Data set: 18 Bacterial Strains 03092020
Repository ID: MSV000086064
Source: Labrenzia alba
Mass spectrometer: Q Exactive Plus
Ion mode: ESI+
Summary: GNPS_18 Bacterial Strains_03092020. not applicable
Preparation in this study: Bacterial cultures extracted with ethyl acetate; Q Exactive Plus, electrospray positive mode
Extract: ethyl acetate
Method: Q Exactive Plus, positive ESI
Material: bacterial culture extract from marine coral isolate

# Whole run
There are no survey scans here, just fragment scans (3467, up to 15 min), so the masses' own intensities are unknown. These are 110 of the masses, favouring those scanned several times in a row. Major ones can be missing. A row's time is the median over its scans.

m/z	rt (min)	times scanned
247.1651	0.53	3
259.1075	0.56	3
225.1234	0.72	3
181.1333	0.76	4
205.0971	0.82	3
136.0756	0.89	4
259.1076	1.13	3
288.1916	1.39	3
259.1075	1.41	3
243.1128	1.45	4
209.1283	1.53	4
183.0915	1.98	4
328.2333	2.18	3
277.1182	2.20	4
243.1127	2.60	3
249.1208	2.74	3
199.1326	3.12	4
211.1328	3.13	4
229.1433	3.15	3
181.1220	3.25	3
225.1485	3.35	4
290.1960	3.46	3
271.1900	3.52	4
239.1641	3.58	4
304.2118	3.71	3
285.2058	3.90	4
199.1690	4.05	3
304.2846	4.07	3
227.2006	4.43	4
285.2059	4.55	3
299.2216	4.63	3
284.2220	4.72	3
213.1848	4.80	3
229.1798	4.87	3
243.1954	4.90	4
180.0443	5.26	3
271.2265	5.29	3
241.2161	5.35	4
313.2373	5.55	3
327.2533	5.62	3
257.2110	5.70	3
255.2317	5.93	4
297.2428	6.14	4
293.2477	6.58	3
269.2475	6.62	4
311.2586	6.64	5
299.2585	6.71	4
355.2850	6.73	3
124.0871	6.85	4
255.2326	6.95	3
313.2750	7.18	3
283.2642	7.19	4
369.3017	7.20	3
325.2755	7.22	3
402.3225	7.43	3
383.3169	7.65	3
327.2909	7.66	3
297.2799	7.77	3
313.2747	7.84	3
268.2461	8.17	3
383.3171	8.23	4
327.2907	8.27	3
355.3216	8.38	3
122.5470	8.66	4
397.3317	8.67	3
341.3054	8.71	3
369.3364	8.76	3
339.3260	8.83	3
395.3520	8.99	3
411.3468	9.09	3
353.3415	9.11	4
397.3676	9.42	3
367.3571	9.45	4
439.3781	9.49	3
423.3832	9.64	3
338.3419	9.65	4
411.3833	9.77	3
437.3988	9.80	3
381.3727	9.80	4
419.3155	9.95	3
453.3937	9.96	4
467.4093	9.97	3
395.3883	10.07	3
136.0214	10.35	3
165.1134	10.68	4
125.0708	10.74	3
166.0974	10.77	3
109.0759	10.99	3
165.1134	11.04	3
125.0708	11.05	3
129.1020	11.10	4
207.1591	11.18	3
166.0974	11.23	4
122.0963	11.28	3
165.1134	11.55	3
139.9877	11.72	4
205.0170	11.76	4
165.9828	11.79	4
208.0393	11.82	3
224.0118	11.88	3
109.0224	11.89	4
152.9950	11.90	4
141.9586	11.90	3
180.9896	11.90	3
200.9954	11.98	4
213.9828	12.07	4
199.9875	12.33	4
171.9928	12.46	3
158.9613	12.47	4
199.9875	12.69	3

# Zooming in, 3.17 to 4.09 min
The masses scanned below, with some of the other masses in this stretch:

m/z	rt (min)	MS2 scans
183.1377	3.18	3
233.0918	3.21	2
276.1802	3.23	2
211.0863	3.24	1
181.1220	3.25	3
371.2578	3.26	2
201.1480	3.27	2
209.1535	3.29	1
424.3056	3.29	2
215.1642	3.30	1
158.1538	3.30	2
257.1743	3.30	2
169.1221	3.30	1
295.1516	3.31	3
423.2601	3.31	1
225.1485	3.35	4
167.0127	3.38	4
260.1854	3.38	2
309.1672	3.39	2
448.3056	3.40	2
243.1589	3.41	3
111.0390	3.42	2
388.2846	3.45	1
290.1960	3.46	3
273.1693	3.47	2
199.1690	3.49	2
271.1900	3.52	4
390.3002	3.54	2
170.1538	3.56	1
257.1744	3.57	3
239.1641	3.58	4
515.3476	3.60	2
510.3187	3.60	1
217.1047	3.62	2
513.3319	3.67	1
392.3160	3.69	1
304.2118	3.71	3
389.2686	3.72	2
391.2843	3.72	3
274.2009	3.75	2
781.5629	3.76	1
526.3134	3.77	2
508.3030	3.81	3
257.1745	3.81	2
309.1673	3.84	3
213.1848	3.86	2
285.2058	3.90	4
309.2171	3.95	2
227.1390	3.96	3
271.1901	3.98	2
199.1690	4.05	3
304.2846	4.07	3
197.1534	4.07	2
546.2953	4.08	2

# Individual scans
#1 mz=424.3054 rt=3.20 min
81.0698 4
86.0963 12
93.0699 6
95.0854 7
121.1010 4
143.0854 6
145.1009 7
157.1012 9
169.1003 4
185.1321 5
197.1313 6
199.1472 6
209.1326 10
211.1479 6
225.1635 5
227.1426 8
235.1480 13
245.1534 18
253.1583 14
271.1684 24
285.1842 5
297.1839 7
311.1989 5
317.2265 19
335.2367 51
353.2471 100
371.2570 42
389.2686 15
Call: [M+NH4]+ of C24H38O5; best candidate, uncertain: 7-Ketodeoxycholic acid, CC(CCC(=O)O)C1CCC2C3C(=O)CC4CC(O)CCC4(C)C3CC(O)C12C. Likely class: Steroids and steroid derivatives.
Ranked candidates for C24H38O5 [M+NH4]+: 7-Ketodeoxycholic acid, CC(CCC(=O)O)C1CCC2C3C(=O)CC4CC(O)CCC4(C)C3CC(O)C12C: 0.66 | something else: 0.34
Annotated peaks: m/z 81.0698 C6H9+ | m/z 93.0699 C7H9+ | m/z 95.0854 C7H11+ | m/z 121.1010 C9H13+ | m/z 143.0854 C11H11+ | m/z 145.1009 C11H13+ | m/z 157.1012 C12H13+ | m/z 169.1003 C13H13+ | m/z 185.1321 C14H17+ | m/z 199.1472 C15H19+ | m/z 209.1326 C16H17+ | m/z 211.1479 C16H19+ | m/z 225.1635 C17H21+ | m/z 227.1426 C16H19O+ | m/z 335.2367 C24H31O+ | m/z 353.2471 C24H33O2+ | m/z 371.2570 C24H35O3+ loss of 2 H2O + NH3 | m/z 389.2686 C24H37O4+ loss of H2O + NH3

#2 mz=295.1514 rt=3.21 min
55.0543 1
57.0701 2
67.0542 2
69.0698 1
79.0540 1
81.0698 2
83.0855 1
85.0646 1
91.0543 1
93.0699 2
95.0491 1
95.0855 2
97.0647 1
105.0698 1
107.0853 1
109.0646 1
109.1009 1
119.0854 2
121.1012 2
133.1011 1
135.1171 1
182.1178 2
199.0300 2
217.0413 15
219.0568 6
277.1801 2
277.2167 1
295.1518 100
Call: Likely formula C14H24O5 ([M+Na]+, ion C14H24NaO5+).

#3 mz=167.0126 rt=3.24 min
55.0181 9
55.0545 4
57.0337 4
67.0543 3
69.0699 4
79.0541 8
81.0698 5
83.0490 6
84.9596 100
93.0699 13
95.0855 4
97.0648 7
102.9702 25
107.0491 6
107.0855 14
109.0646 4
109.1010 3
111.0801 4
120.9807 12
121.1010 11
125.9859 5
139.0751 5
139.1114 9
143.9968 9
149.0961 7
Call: Reads as calcium adduct ion (CaC5H7N2O2+).

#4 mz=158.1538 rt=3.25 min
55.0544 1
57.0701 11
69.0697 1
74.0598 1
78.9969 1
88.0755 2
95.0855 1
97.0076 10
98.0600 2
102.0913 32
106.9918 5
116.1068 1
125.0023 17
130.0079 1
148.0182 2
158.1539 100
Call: Likely formula C9H19NO ([M+H]+, ion C9H20NO+).
Annotated peaks: m/z 57.0701 C4H9+ loss of C5H11NO | m/z 88.0755 C4H10NO+ loss of C5H10 | m/z 95.0855 C7H11+ | m/z 102.0913 C5H12NO+ loss of C4H8 | m/z 158.1539 C9H20NO+ (precursor)

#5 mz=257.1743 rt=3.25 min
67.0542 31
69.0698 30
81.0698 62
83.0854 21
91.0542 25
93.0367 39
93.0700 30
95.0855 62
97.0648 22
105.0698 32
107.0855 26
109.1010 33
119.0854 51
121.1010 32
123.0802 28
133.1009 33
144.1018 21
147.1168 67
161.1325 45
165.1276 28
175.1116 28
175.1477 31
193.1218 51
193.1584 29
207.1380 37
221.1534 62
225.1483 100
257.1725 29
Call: Likely formula C14H24O4 ([M+H]+, ion C14H25O4+).
Annotated peaks: m/z 67.0542 C5H7+ loss of C9H18O4 | m/z 69.0698 C5H9+ loss of C9H16O4 | m/z 81.0698 C6H9+ loss of C8H16O4 | m/z 83.0854 C6H11+ loss of C8H14O4 | m/z 91.0542 C7H7+ | m/z 93.0700 C7H9+ loss of C7H16O4 | m/z 95.0855 C7H11+ loss of C7H14O4 | m/z 97.0648 C6H9O+ loss of C8H16O3 | m/z 105.0698 C8H9+ | m/z 107.0855 C8H11+ loss of C6H14O4 | m/z 109.1010 C8H13+ loss of C6H12O4 | m/z 119.0854 C9H11+ | m/z 121.1010 C9H13+ loss of C5H12O4 | m/z 123.0802 C8H11O+ loss of C6H14O3 | m/z 133.1009 C10H13+ | m/z 147.1168 C11H15+ | m/z 161.1325 C12H17+ | m/z 165.1276 C11H17O+ loss of C3H8O3 | m/z 175.1116 C12H15O+ | m/z 175.1477 C13H19+ | m/z 193.1218 C12H17O2+ | m/z 193.1584 C13H21O+ loss of CH2O2 + H2O | m/z 207.1380 C13H19O2+ | m/z 221.1534 C14H21O2+ loss of 2 H2O | m/z 225.1483 C13H21O3+ loss of CH4O | m/z 257.1725 C14H25O4+ (precursor)

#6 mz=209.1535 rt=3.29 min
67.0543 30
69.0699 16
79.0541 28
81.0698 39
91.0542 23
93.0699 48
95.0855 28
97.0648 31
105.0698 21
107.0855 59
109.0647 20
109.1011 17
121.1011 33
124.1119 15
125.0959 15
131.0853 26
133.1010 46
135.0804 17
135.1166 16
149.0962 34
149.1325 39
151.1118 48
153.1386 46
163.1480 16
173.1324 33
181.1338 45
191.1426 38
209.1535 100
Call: The ion is C13H21O2+.
Annotated peaks: m/z 67.0543 C5H7+ loss of C8H14O2 | m/z 69.0699 C5H9+ loss of C8H12O2 | m/z 79.0541 C6H7+ loss of C7H14O2 | m/z 81.0698 C6H9+ loss of C7H12O2 | m/z 91.0542 C7H7+ loss of C6H14O2 | m/z 93.0699 C7H9+ loss of C6H12O2 | m/z 95.0855 C7H11+ loss of C6H10O2 | m/z 97.0648 C6H9O+ loss of C7H12O | m/z 105.0698 C8H9+ loss of C5H12O2 | m/z 107.0855 C8H11+ loss of C5H10O2 | m/z 109.0647 C7H9O+ loss of C6H12O | m/z 109.1011 C8H13+ loss of C5H8O2 | m/z 121.1011 C9H13+ loss of C4H8O2 | m/z 125.0959 C8H13O+ loss of C5H8O | m/z 131.0853 C10H11+ | m/z 133.1010 C10H13+ loss of C3H8O2 | m/z 135.0804 C9H11O+ loss of C4H10O | m/z 135.1166 C10H15+ loss of C3H6O2 | m/z 149.0962 C10H13O+ loss of C3H8O | m/z 149.1325 C11H17+ loss of C2H4O2 | m/z 151.1118 C10H15O+ loss of C3H6O | m/z 163.1480 C12H19+ loss of CH2O2 | m/z 173.1324 C13H17+ loss of 2 H2O | m/z 191.1426 C13H19O+ loss of H2O | m/z 209.1535 C13H21O2+ (precursor)

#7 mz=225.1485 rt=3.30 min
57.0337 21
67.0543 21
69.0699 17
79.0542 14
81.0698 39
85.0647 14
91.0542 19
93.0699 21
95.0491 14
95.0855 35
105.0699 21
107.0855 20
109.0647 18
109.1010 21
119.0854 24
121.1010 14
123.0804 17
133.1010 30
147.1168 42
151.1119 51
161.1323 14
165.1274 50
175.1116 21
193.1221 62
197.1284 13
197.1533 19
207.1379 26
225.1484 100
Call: The ion is C13H21O3+.
Annotated peaks: m/z 57.0337 C3H5O+ loss of C10H16O2 | m/z 67.0543 C5H7+ loss of C8H14O3 | m/z 69.0699 C5H9+ loss of C8H12O3 | m/z 79.0542 C6H7+ loss of C7H14O3 | m/z 81.0698 C6H9+ loss of C7H12O3 | m/z 85.0647 C5H9O+ loss of C8H12O2 | m/z 91.0542 C7H7+ loss of C6H14O3 | m/z 93.0699 C7H9+ loss of C6H12O3 | m/z 95.0491 C6H7O+ loss of C7H14O2 | m/z 95.0855 C7H11+ loss of C6H10O3 | m/z 105.0699 C8H9+ loss of C5H12O3 | m/z 107.0855 C8H11+ loss of C5H10O3 | m/z 109.0647 C7H9O+ loss of C6H12O2 | m/z 109.1010 C8H13+ loss of C5H8O3 | m/z 119.0854 C9H11+ loss of C4H10O3 | m/z 121.1010 C9H13+ loss of C4H8O3 | m/z 123.0804 C8H11O+ loss of C5H10O2 | m/z 133.1010 C10H13+ loss of C3H8O3 | m/z 147.1168 C11H15+ loss of C2H6O3 | m/z 151.1119 C10H15O+ loss of C3H6O2 | m/z 161.1323 C12H17+ loss of CH2O2 + H2O | m/z 165.1274 C11H17O+ loss of C2H4O2 | m/z 175.1116 C12H15O+ | m/z 193.1221 C12H17O2+ loss of CH4O | m/z 197.1533 C12H21O2+ loss of CO | m/z 207.1379 C13H19O2+ loss of H2O | m/z 225.1484 C13H21O3+ (precursor)

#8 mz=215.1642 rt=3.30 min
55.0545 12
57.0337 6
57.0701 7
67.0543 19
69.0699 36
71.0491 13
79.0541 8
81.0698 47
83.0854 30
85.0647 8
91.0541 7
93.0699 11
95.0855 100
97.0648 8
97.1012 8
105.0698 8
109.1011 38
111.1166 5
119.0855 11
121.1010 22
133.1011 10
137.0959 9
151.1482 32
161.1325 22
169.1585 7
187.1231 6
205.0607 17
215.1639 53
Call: Level 3: related to the [M+H-H2O]+ ion of Dodecanedioic acid, O=C(O)CCCCCCCCCCC(=O)O, with +H2 (+2.0157 Da). That gives C12H23O3+. Reads as two more hydrogens (a reduced form). Treat the relationship as a lead only.
Annotated peaks: m/z 55.0545 C4H7+ loss of C8H16O3 | m/z 57.0337 C3H5O+ loss of C9H18O2 | m/z 57.0701 C4H9+ loss of C8H14O3 | m/z 67.0543 C5H7+ loss of C7H16O3 | m/z 69.0699 C5H9+ loss of C7H14O3 | m/z 71.0491 C4H7O+ loss of C8H16O2 | m/z 79.0541 C6H7+ | m/z 81.0698 C6H9+ loss of C6H14O3 | m/z 83.0854 C6H11+ loss of C6H12O3 | m/z 85.0647 C5H9O+ loss of C7H14O2 | m/z 91.0541 C7H7+ | m/z 93.0699 C7H9+ | m/z 95.0855 C7H11+ loss of C5H12O3 | m/z 97.0648 C6H9O+ loss of C6H14O2 | m/z 97.1012 C7H13+ loss of C5H10O3 | m/z 105.0698 C8H9+ | m/z 109.1011 C8H13+ loss of C4H10O3 | m/z 111.1166 C8H15+ loss of C4H8O3 | m/z 119.0855 C9H11+ | m/z 121.1010 C9H13+ | m/z 133.1011 C10H13+ | m/z 151.1482 C11H19+ loss of CH2O2 + H2O | m/z 161.1325 C12H17+ loss of 3 H2O | m/z 169.1585 C11H21O+ loss of CH2O2 | m/z 215.1639 C12H23O3+ (precursor)

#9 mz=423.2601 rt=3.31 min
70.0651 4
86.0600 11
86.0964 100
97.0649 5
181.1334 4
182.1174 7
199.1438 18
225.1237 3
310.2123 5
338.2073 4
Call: Ion formula probably C21H35N4O5+.
Annotated peaks: m/z 86.0600 C4H8NO+ | m/z 86.0964 C5H12N+ | m/z 97.0649 C6H9O+ | m/z 182.1174 C10H16NO2+ | m/z 199.1438 C10H19N2O2+ | m/z 310.2123 C16H28N3O3+ loss of C5H7NO2

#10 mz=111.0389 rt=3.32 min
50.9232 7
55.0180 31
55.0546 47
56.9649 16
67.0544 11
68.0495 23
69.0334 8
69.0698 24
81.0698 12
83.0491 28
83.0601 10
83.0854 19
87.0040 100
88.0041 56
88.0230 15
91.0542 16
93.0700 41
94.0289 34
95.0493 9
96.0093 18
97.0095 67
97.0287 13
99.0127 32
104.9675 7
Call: Not annotated.

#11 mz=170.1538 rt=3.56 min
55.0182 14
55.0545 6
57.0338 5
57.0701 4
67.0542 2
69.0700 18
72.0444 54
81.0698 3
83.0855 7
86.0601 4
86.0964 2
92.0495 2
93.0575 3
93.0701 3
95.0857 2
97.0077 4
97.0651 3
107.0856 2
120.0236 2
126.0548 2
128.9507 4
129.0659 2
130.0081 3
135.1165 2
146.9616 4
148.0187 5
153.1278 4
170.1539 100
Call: Tentatively the lipid FA 10:1 amide (C10H19NO, [M+H]+).
Annotated peaks: m/z 55.0182 C3H3O+ loss of C7H17N | m/z 55.0545 C4H7+ loss of C6H13NO | m/z 57.0338 C3H5O+ loss of C7H15N | m/z 57.0701 C4H9+ loss of C6H11NO | m/z 67.0542 C5H7+ loss of C5H13NO | m/z 69.0700 C5H9+ loss of C5H11NO | m/z 72.0444 C3H6NO+ loss of C7H14 | m/z 81.0698 C6H9+ loss of C4H11NO | m/z 83.0855 C6H11+ loss of C4H9NO | m/z 86.0601 C4H8NO+ loss of C6H12 | m/z 93.0701 C7H9+ | m/z 97.0651 C6H9O+ loss of C4H11N | m/z 135.1165 C10H15+ loss of H2O + NH3 | m/z 153.1278 C10H17O+ loss of NH3 | m/z 170.1539 C10H20NO+ (precursor)

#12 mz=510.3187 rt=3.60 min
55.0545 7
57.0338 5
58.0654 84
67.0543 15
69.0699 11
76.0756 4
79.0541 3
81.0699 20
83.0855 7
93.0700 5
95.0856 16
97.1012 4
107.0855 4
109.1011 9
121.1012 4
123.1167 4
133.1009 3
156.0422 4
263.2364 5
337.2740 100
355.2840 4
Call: Candidate ion formulas, none certain: C24H49NO8P+ 0.81; C26H44N3O7+ 0.13. Top candidate: [M+H]+ of C24H48NO8P. Assuming C24H49NO8P+: assigned product ions: 355.2840 C21H39O4+, 337.2740 C21H37O3+, 263.2364 C18H31O+, 156.0422 C3H11NO4P+, 121.1012 C9H13+, 109.1011 C8H13+, 97.1012 C7H13+, 95.0856 C7H11+, 93.0700 C7H9+, 83.0855 C6H11+, 81.0699 C6H9+, 69.0699 C5H9+, 67.0543 C5H7+, 58.0654 C3H8N+, 57.0338 C3H5O+, 55.0545 C4H7+.

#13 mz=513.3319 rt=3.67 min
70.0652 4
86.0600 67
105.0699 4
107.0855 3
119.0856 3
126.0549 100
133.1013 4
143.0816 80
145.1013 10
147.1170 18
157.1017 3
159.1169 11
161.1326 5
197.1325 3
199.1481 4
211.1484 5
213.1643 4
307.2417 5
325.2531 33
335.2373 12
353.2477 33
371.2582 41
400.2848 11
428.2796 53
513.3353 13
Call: Ion formula probably C30H45N2O5+.
Annotated peaks: m/z 70.0652 C4H8N+ | m/z 86.0600 C4H8NO+ | m/z 126.0549 C6H8NO2+ | m/z 143.0816 C6H11N2O2+ | m/z 145.1013 C11H13+ | m/z 147.1170 C11H15+ | m/z 159.1169 C12H15+ | m/z 161.1326 C12H17+ | m/z 211.1484 C16H19+ | m/z 307.2417 C23H31+ | m/z 325.2531 C23H33O+ loss of C7H12N2O4 | m/z 335.2373 C24H31O+ loss of C6H14N2O4 | m/z 353.2477 C24H33O2+ loss of C6H12N2O3 | m/z 371.2582 C24H35O3+ loss of C6H10N2O2 | m/z 400.2848 C25H38NO3+ loss of C5H7NO2 | m/z 428.2796 C26H38NO4+ loss of C4H7NO | m/z 513.3353 C30H45N2O5+ (precursor)

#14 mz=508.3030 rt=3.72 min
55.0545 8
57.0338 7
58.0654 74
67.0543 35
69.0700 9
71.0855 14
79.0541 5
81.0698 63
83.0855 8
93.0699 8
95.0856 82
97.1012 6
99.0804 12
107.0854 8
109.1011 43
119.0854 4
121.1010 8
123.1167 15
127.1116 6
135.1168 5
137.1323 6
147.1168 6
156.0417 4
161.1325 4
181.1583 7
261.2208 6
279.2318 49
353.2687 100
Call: By mass alone: 147.1168 C11H15+, 137.1323 C10H17+, 135.1168 C10H15+, 123.1167 C9H15+, 121.1010 C9H13+, 109.1011 C8H13+, 107.0854 C8H11+, 99.0804 C6H11O+, 97.1012 C7H13+, 95.0856 C7H11+, 93.0699 C7H9+, 83.0855 C6H11+, 81.0698 C6H9+, 79.0541 C6H7+, 71.0855 C5H11+, 69.0700 C5H9+, 67.0543 C5H7+, 58.0654 C3H8N+, 57.0338 C3H5O+, 55.0545 C4H7+. Candidate ion formulas, none certain: C24H47NO8P+ 0.39.

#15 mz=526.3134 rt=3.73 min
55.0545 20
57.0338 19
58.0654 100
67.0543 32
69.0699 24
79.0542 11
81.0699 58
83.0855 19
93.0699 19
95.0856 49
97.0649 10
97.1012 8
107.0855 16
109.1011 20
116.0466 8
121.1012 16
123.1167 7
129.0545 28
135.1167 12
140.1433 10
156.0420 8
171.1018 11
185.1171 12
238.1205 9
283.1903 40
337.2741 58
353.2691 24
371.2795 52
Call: By mass alone: 171.1018 C9H15O3+, 140.1433 C9H18N+, 135.1167 C10H15+, 123.1167 C9H15+, 121.1012 C9H13+, 109.1011 C8H13+, 107.0855 C8H11+, 97.1012 C7H13+, 97.0649 C6H9O+, 95.0856 C7H11+, 93.0699 C7H9+, 83.0855 C6H11+, 81.0699 C6H9+, 79.0542 C6H7+, 69.0699 C5H9+, 67.0543 C5H7+, 58.0654 C3H8N+, 57.0338 C3H5O+, 55.0545 C4H7+. Candidate ion formulas, none certain: C24H49NO9P+ 0.39; C26H44N3O8+ 0.14.

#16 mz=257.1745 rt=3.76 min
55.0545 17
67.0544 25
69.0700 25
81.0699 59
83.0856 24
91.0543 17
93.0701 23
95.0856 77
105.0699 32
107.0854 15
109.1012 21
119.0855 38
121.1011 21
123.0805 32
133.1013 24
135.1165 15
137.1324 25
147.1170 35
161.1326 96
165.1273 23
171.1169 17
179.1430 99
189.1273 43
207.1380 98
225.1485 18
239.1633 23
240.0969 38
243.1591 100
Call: The ion is C14H25O4+.
Annotated peaks: m/z 55.0545 C4H7+ | m/z 67.0544 C5H7+ loss of C9H18O4 | m/z 69.0700 C5H9+ loss of C9H16O4 | m/z 81.0699 C6H9+ loss of C8H16O4 | m/z 83.0856 C6H11+ loss of C8H14O4 | m/z 91.0543 C7H7+ | m/z 93.0701 C7H9+ loss of C7H16O4 | m/z 95.0856 C7H11+ loss of C7H14O4 | m/z 105.0699 C8H9+ | m/z 107.0854 C8H11+ loss of C6H14O4 | m/z 109.1012 C8H13+ loss of C6H12O4 | m/z 119.0855 C9H11+ | m/z 121.1011 C9H13+ loss of C5H12O4 | m/z 123.0805 C8H11O+ loss of C6H14O3 | m/z 133.1013 C10H13+ | m/z 135.1165 C10H15+ loss of C4H10O4 | m/z 137.1324 C10H17+ loss of C4H8O4 | m/z 147.1170 C11H15+ | m/z 161.1326 C12H17+ | m/z 165.1273 C11H17O+ loss of C3H8O3 | m/z 171.1169 C13H15+ | m/z 179.1430 C12H19O+ loss of C2H6O3 | m/z 189.1273 C13H17O+ | m/z 207.1380 C13H19O2+ | m/z 225.1485 C13H21O3+ loss of CH4O | m/z 239.1633 C14H23O3+ loss of H2O | m/z 243.1591 C13H23O4+ loss of CH2

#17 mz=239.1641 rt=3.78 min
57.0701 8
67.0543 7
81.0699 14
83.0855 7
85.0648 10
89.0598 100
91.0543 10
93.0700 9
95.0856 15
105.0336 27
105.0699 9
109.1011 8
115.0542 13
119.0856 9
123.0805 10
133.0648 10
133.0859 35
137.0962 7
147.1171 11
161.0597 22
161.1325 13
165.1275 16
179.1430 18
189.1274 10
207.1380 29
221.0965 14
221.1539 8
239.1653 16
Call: The ion is C14H23O3+.
Annotated peaks: m/z 57.0701 C4H9+ loss of C10H14O3 | m/z 67.0543 C5H7+ loss of C9H16O3 | m/z 81.0699 C6H9+ loss of C8H14O3 | m/z 83.0855 C6H11+ loss of C8H12O3 | m/z 85.0648 C5H9O+ loss of C9H14O2 | m/z 91.0543 C7H7+ loss of C7H16O3 | m/z 93.0700 C7H9+ loss of C7H14O3 | m/z 95.0856 C7H11+ loss of C7H12O3 | m/z 105.0336 C7H5O+ | m/z 105.0699 C8H9+ loss of C6H14O3 | m/z 109.1011 C8H13+ loss of C6H10O3 | m/z 115.0542 C9H7+ | m/z 119.0856 C9H11+ loss of C5H12O3 | m/z 123.0805 C8H11O+ loss of C6H12O2 | m/z 137.0962 C9H13O+ loss of C5H10O2 | m/z 147.1171 C11H15+ loss of C3H8O3 | m/z 161.1325 C12H17+ loss of C2H6O3 | m/z 165.1275 C11H17O+ loss of C3H6O2 | m/z 179.1430 C12H19O+ loss of C2H4O2 | m/z 189.1274 C13H17O+ | m/z 207.1380 C13H19O2+ loss of CH4O | m/z 221.1539 C14H21O2+ loss of H2O | m/z 239.1653 C14H23O3+ (precursor)

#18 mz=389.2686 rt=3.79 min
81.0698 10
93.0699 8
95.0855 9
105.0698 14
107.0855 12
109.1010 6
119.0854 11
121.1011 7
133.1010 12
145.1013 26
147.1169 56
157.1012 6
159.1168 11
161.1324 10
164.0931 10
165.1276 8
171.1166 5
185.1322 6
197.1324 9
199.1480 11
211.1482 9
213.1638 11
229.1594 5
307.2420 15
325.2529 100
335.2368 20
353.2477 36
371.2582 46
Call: The ion is C24H37O4+.
Annotated peaks: m/z 81.0698 C6H9+ | m/z 93.0699 C7H9+ | m/z 95.0855 C7H11+ | m/z 105.0698 C8H9+ | m/z 107.0855 C8H11+ | m/z 109.1010 C8H13+ | m/z 119.0854 C9H11+ | m/z 121.1011 C9H13+ | m/z 133.1010 C10H13+ | m/z 145.1013 C11H13+ | m/z 147.1169 C11H15+ | m/z 157.1012 C12H13+ | m/z 159.1168 C12H15+ | m/z 161.1324 C12H17+ | m/z 165.1276 C11H17O+ | m/z 171.1166 C13H15+ | m/z 185.1322 C14H17+ | m/z 197.1324 C15H17+ loss of C9H20O4 | m/z 199.1480 C15H19+ loss of C9H18O4 | m/z 211.1482 C16H19+ loss of C8H18O4 | m/z 213.1638 C16H21+ loss of C8H16O4 | m/z 229.1594 C16H21O+ loss of C8H16O3 | m/z 307.2420 C23H31+ | m/z 325.2529 C23H33O+ loss of CH2O2 + H2O | m/z 335.2368 C24H31O+ loss of 3 H2O | m/z 353.2477 C24H33O2+ loss of 2 H2O | m/z 371.2582 C24H35O3+ loss of H2O

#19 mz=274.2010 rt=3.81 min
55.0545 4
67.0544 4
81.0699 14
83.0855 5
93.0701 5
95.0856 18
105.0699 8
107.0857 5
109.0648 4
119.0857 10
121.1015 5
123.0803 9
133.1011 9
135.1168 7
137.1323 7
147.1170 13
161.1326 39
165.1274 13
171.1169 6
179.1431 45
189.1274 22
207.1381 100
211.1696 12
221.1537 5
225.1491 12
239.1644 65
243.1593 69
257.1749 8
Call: The ion is C14H28NO4+.
Annotated peaks: m/z 55.0545 C4H7+ | m/z 81.0699 C6H9+ loss of C8H19NO4 | m/z 83.0855 C6H11+ loss of C8H17NO4 | m/z 93.0701 C7H9+ | m/z 95.0856 C7H11+ loss of C7H17NO4 | m/z 105.0699 C8H9+ | m/z 107.0857 C8H11+ | m/z 109.0648 C7H9O+ | m/z 119.0857 C9H11+ | m/z 121.1015 C9H13+ | m/z 123.0803 C8H11O+ | m/z 133.1011 C10H13+ | m/z 135.1168 C10H15+ | m/z 137.1323 C10H17+ loss of C4H11NO4 | m/z 147.1170 C11H15+ | m/z 161.1326 C12H17+ | m/z 165.1274 C11H17O+ | m/z 171.1169 C13H15+ | m/z 179.1431 C12H19O+ | m/z 189.1274 C13H17O+ | m/z 207.1381 C13H19O2+ | m/z 211.1696 C13H23O2+ loss of CH5NO2 | m/z 221.1537 C14H21O2+ loss of 2 H2O + NH3 | m/z 225.1491 C13H21O3+ | m/z 239.1644 C14H23O3+ loss of H2O + NH3 | m/z 243.1593 C13H23O4+ loss of CH5N | m/z 257.1749 C14H25O4+ loss of NH3

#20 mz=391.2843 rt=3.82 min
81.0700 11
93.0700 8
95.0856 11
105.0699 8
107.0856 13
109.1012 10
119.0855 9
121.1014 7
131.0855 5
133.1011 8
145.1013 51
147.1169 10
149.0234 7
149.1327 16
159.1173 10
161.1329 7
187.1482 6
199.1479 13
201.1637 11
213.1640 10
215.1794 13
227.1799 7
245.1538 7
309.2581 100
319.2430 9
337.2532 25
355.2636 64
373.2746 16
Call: 12-Ketolithocholic acid, C24H38O4, [M+H]+, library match (level 2). SMILES CC(CCC(=O)O)C1CCC2C3CCC4CC(O)CCC4(C)C3CC(=O)C12C.
Annotated peaks: m/z 81.0700 C6H9+ | m/z 93.0700 C7H9+ | m/z 95.0856 C7H11+ | m/z 105.0699 C8H9+ | m/z 107.0856 C8H11+ | m/z 109.1012 C8H13+ | m/z 119.0855 C9H11+ | m/z 121.1014 C9H13+ | m/z 131.0855 C10H11+ | m/z 133.1011 C10H13+ | m/z 145.1013 C11H13+ | m/z 147.1169 C11H15+ | m/z 149.1327 C11H17+ | m/z 159.1173 C12H15+ | m/z 161.1329 C12H17+ | m/z 187.1482 C14H19+ | m/z 199.1479 C15H19+ loss of C9H20O4 | m/z 201.1637 C15H21+ loss of C9H18O4 | m/z 213.1640 C16H21+ loss of C8H18O4 | m/z 215.1794 C16H23+ loss of C8H16O4 | m/z 227.1799 C17H23+ loss of C7H16O4 | m/z 245.1538 C16H21O2+ loss of C8H18O2 | m/z 309.2581 C23H33+ | m/z 319.2430 C24H31+ | m/z 337.2532 C24H33O+ loss of 3 H2O | m/z 355.2636 C24H35O2+ loss of 2 H2O | m/z 373.2746 C24H37O3+ loss of H2O

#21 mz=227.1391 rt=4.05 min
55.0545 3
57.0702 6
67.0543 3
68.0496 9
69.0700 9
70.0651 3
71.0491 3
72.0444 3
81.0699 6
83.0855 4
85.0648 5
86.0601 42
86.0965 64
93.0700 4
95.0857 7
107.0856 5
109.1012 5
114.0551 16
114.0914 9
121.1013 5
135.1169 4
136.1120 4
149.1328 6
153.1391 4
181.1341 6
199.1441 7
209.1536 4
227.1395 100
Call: Formula C11H18N2O3, ion [M+H]+. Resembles cyclo(L-Leu-L-4-Hyp) (CC(C)CC1NC(=O)C2CC(O)CN2C1=O) but not peak for peak; possibly an isomer.
Annotated peaks: m/z 68.0496 C4H6N+ loss of C7H13NO3 | m/z 86.0601 C4H8NO+ loss of C7H11NO2 | m/z 86.0965 C5H12N+ loss of C6H7NO3 | m/z 114.0551 C5H8NO2+ loss of C6H11NO | m/z 114.0914 C6H12NO+ loss of C5H7NO2 | m/z 136.1120 C9H14N+ loss of C2H5NO3 | m/z 153.1391 C9H17N2+ loss of C2H2O3 | m/z 181.1341 C10H17N2O+ loss of CH2O2 | m/z 199.1441 C10H19N2O2+ loss of CO | m/z 227.1395 C11H19N2O3+ (precursor)

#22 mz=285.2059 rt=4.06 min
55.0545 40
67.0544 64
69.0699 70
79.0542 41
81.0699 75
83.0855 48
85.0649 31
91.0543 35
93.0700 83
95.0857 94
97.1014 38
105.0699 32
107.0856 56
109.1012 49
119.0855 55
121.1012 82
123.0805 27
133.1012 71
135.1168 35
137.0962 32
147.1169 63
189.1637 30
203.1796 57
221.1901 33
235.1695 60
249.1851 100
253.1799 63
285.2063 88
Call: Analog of Acaranoic acid (CCCCCCCCCCC1CC(C(=O)O)C(C)C(=O)O1); mass difference -14.0157, -CH2. Ion C16H29O4+, neutral C16H28O4. The scaffold is a hypothesis.
Annotated peaks: m/z 55.0545 C4H7+ | m/z 67.0544 C5H7+ | m/z 69.0699 C5H9+ | m/z 79.0542 C6H7+ | m/z 81.0699 C6H9+ | m/z 83.0855 C6H11+ | m/z 91.0543 C7H7+ | m/z 93.0700 C7H9+ loss of C9H20O4 | m/z 95.0857 C7H11+ loss of C9H18O4 | m/z 97.1014 C7H13+ loss of C9H16O4 | m/z 105.0699 C8H9+ | m/z 107.0856 C8H11+ loss of C8H18O4 | m/z 109.1012 C8H13+ loss of C8H16O4 | m/z 119.0855 C9H11+ | m/z 121.1012 C9H13+ loss of C7H16O4 | m/z 123.0805 C8H11O+ loss of C8H18O3 | m/z 133.1012 C10H13+ | m/z 135.1168 C10H15+ loss of C6H14O4 | m/z 137.0962 C9H13O+ loss of C7H16O3 | m/z 147.1169 C11H15+ | m/z 189.1637 C14H21+ | m/z 203.1796 C15H23+ | m/z 221.1901 C15H25O+ loss of CH2O2 + H2O | m/z 249.1851 C16H25O2+ loss of 2 H2O | m/z 285.2063 C16H29O4+ (precursor)

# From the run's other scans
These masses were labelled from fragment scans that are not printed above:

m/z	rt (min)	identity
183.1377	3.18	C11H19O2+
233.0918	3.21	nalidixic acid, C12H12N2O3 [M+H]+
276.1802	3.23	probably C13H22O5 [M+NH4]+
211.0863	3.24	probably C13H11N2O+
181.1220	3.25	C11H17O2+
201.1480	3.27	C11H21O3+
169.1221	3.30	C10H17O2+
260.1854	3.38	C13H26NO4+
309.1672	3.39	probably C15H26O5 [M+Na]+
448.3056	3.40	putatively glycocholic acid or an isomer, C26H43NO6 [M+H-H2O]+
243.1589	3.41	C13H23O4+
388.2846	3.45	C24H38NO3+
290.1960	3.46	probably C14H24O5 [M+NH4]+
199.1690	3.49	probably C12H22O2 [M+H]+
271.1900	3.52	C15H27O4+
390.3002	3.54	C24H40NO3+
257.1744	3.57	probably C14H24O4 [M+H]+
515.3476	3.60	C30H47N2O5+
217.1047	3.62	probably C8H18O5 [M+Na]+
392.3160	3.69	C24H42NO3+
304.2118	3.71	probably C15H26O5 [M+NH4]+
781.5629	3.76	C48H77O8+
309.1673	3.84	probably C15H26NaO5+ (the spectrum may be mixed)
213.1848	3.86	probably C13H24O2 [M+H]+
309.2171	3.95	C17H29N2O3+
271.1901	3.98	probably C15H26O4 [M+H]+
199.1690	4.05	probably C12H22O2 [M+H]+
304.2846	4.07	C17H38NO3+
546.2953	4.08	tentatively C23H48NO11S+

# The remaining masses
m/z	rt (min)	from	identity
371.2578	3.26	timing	probably [M+H-2H2O]+ of the molecule that gives 424.3056 (tentatively 7-Ketodeoxycholic acid)
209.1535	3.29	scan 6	C13H21O2+
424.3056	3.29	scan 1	tentatively 7-Ketodeoxycholic acid, C24H38O5 [M+NH4]+
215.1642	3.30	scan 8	C12H23O3+
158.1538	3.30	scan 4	probably C9H19NO [M+H]+
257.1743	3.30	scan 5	probably C14H24O4 [M+H]+
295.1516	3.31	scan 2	probably C14H24O5 [M+Na]+
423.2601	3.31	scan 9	tentatively C21H35N4O5+
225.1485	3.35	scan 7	C13H21O3+
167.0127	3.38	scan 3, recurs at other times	probably a calcium adduct ion (perhaps background, or a peak's tail)
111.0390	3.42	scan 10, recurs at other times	unknown (perhaps background, or a peak's tail)
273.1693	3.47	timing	probably [M+H]+ of the molecule that gives 290.1960 (C14H24O5)
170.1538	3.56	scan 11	tentatively FA 10:1 amide, C10H19NO [M+H]+
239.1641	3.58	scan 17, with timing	probably [M+H-H2O]+ of the molecule that gives 257.1744 (C14H24O4)
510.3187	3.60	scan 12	unknown
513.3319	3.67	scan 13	tentatively C30H45N2O5+
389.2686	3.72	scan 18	C24H37O4+
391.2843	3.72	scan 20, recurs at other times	putatively 12-Ketolithocholic acid, C24H38O4 [M+H]+ (perhaps background, or a peak's tail)
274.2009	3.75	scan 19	C14H28NO4+
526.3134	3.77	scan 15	unknown
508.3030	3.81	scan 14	unknown
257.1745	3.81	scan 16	C14H25O4+
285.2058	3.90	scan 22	C16H29O4+
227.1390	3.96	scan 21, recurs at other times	tentatively cyclo(L-Leu-L-4-Hyp) or an isomer, C11H18N2O3 [M+H]+ (perhaps background, or a peak's tail)
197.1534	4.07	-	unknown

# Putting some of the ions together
- At 3.29 min, 2 masses probably come from one molecule, tentatively 7-Ketodeoxycholic acid (C24H38O5): 424.3056 [M+NH4]+ and 371.2578 [M+H-2H2O]+.
- At 3.46 min, 2 masses probably come from one molecule, C14H24O5: 290.1960 [M+NH4]+ and 273.1693 [M+H]+.
- At 3.57 min, 2 masses probably come from one molecule, C14H24O4: 257.1744 [M+H]+ and 239.1641 [M+H-H2O]+.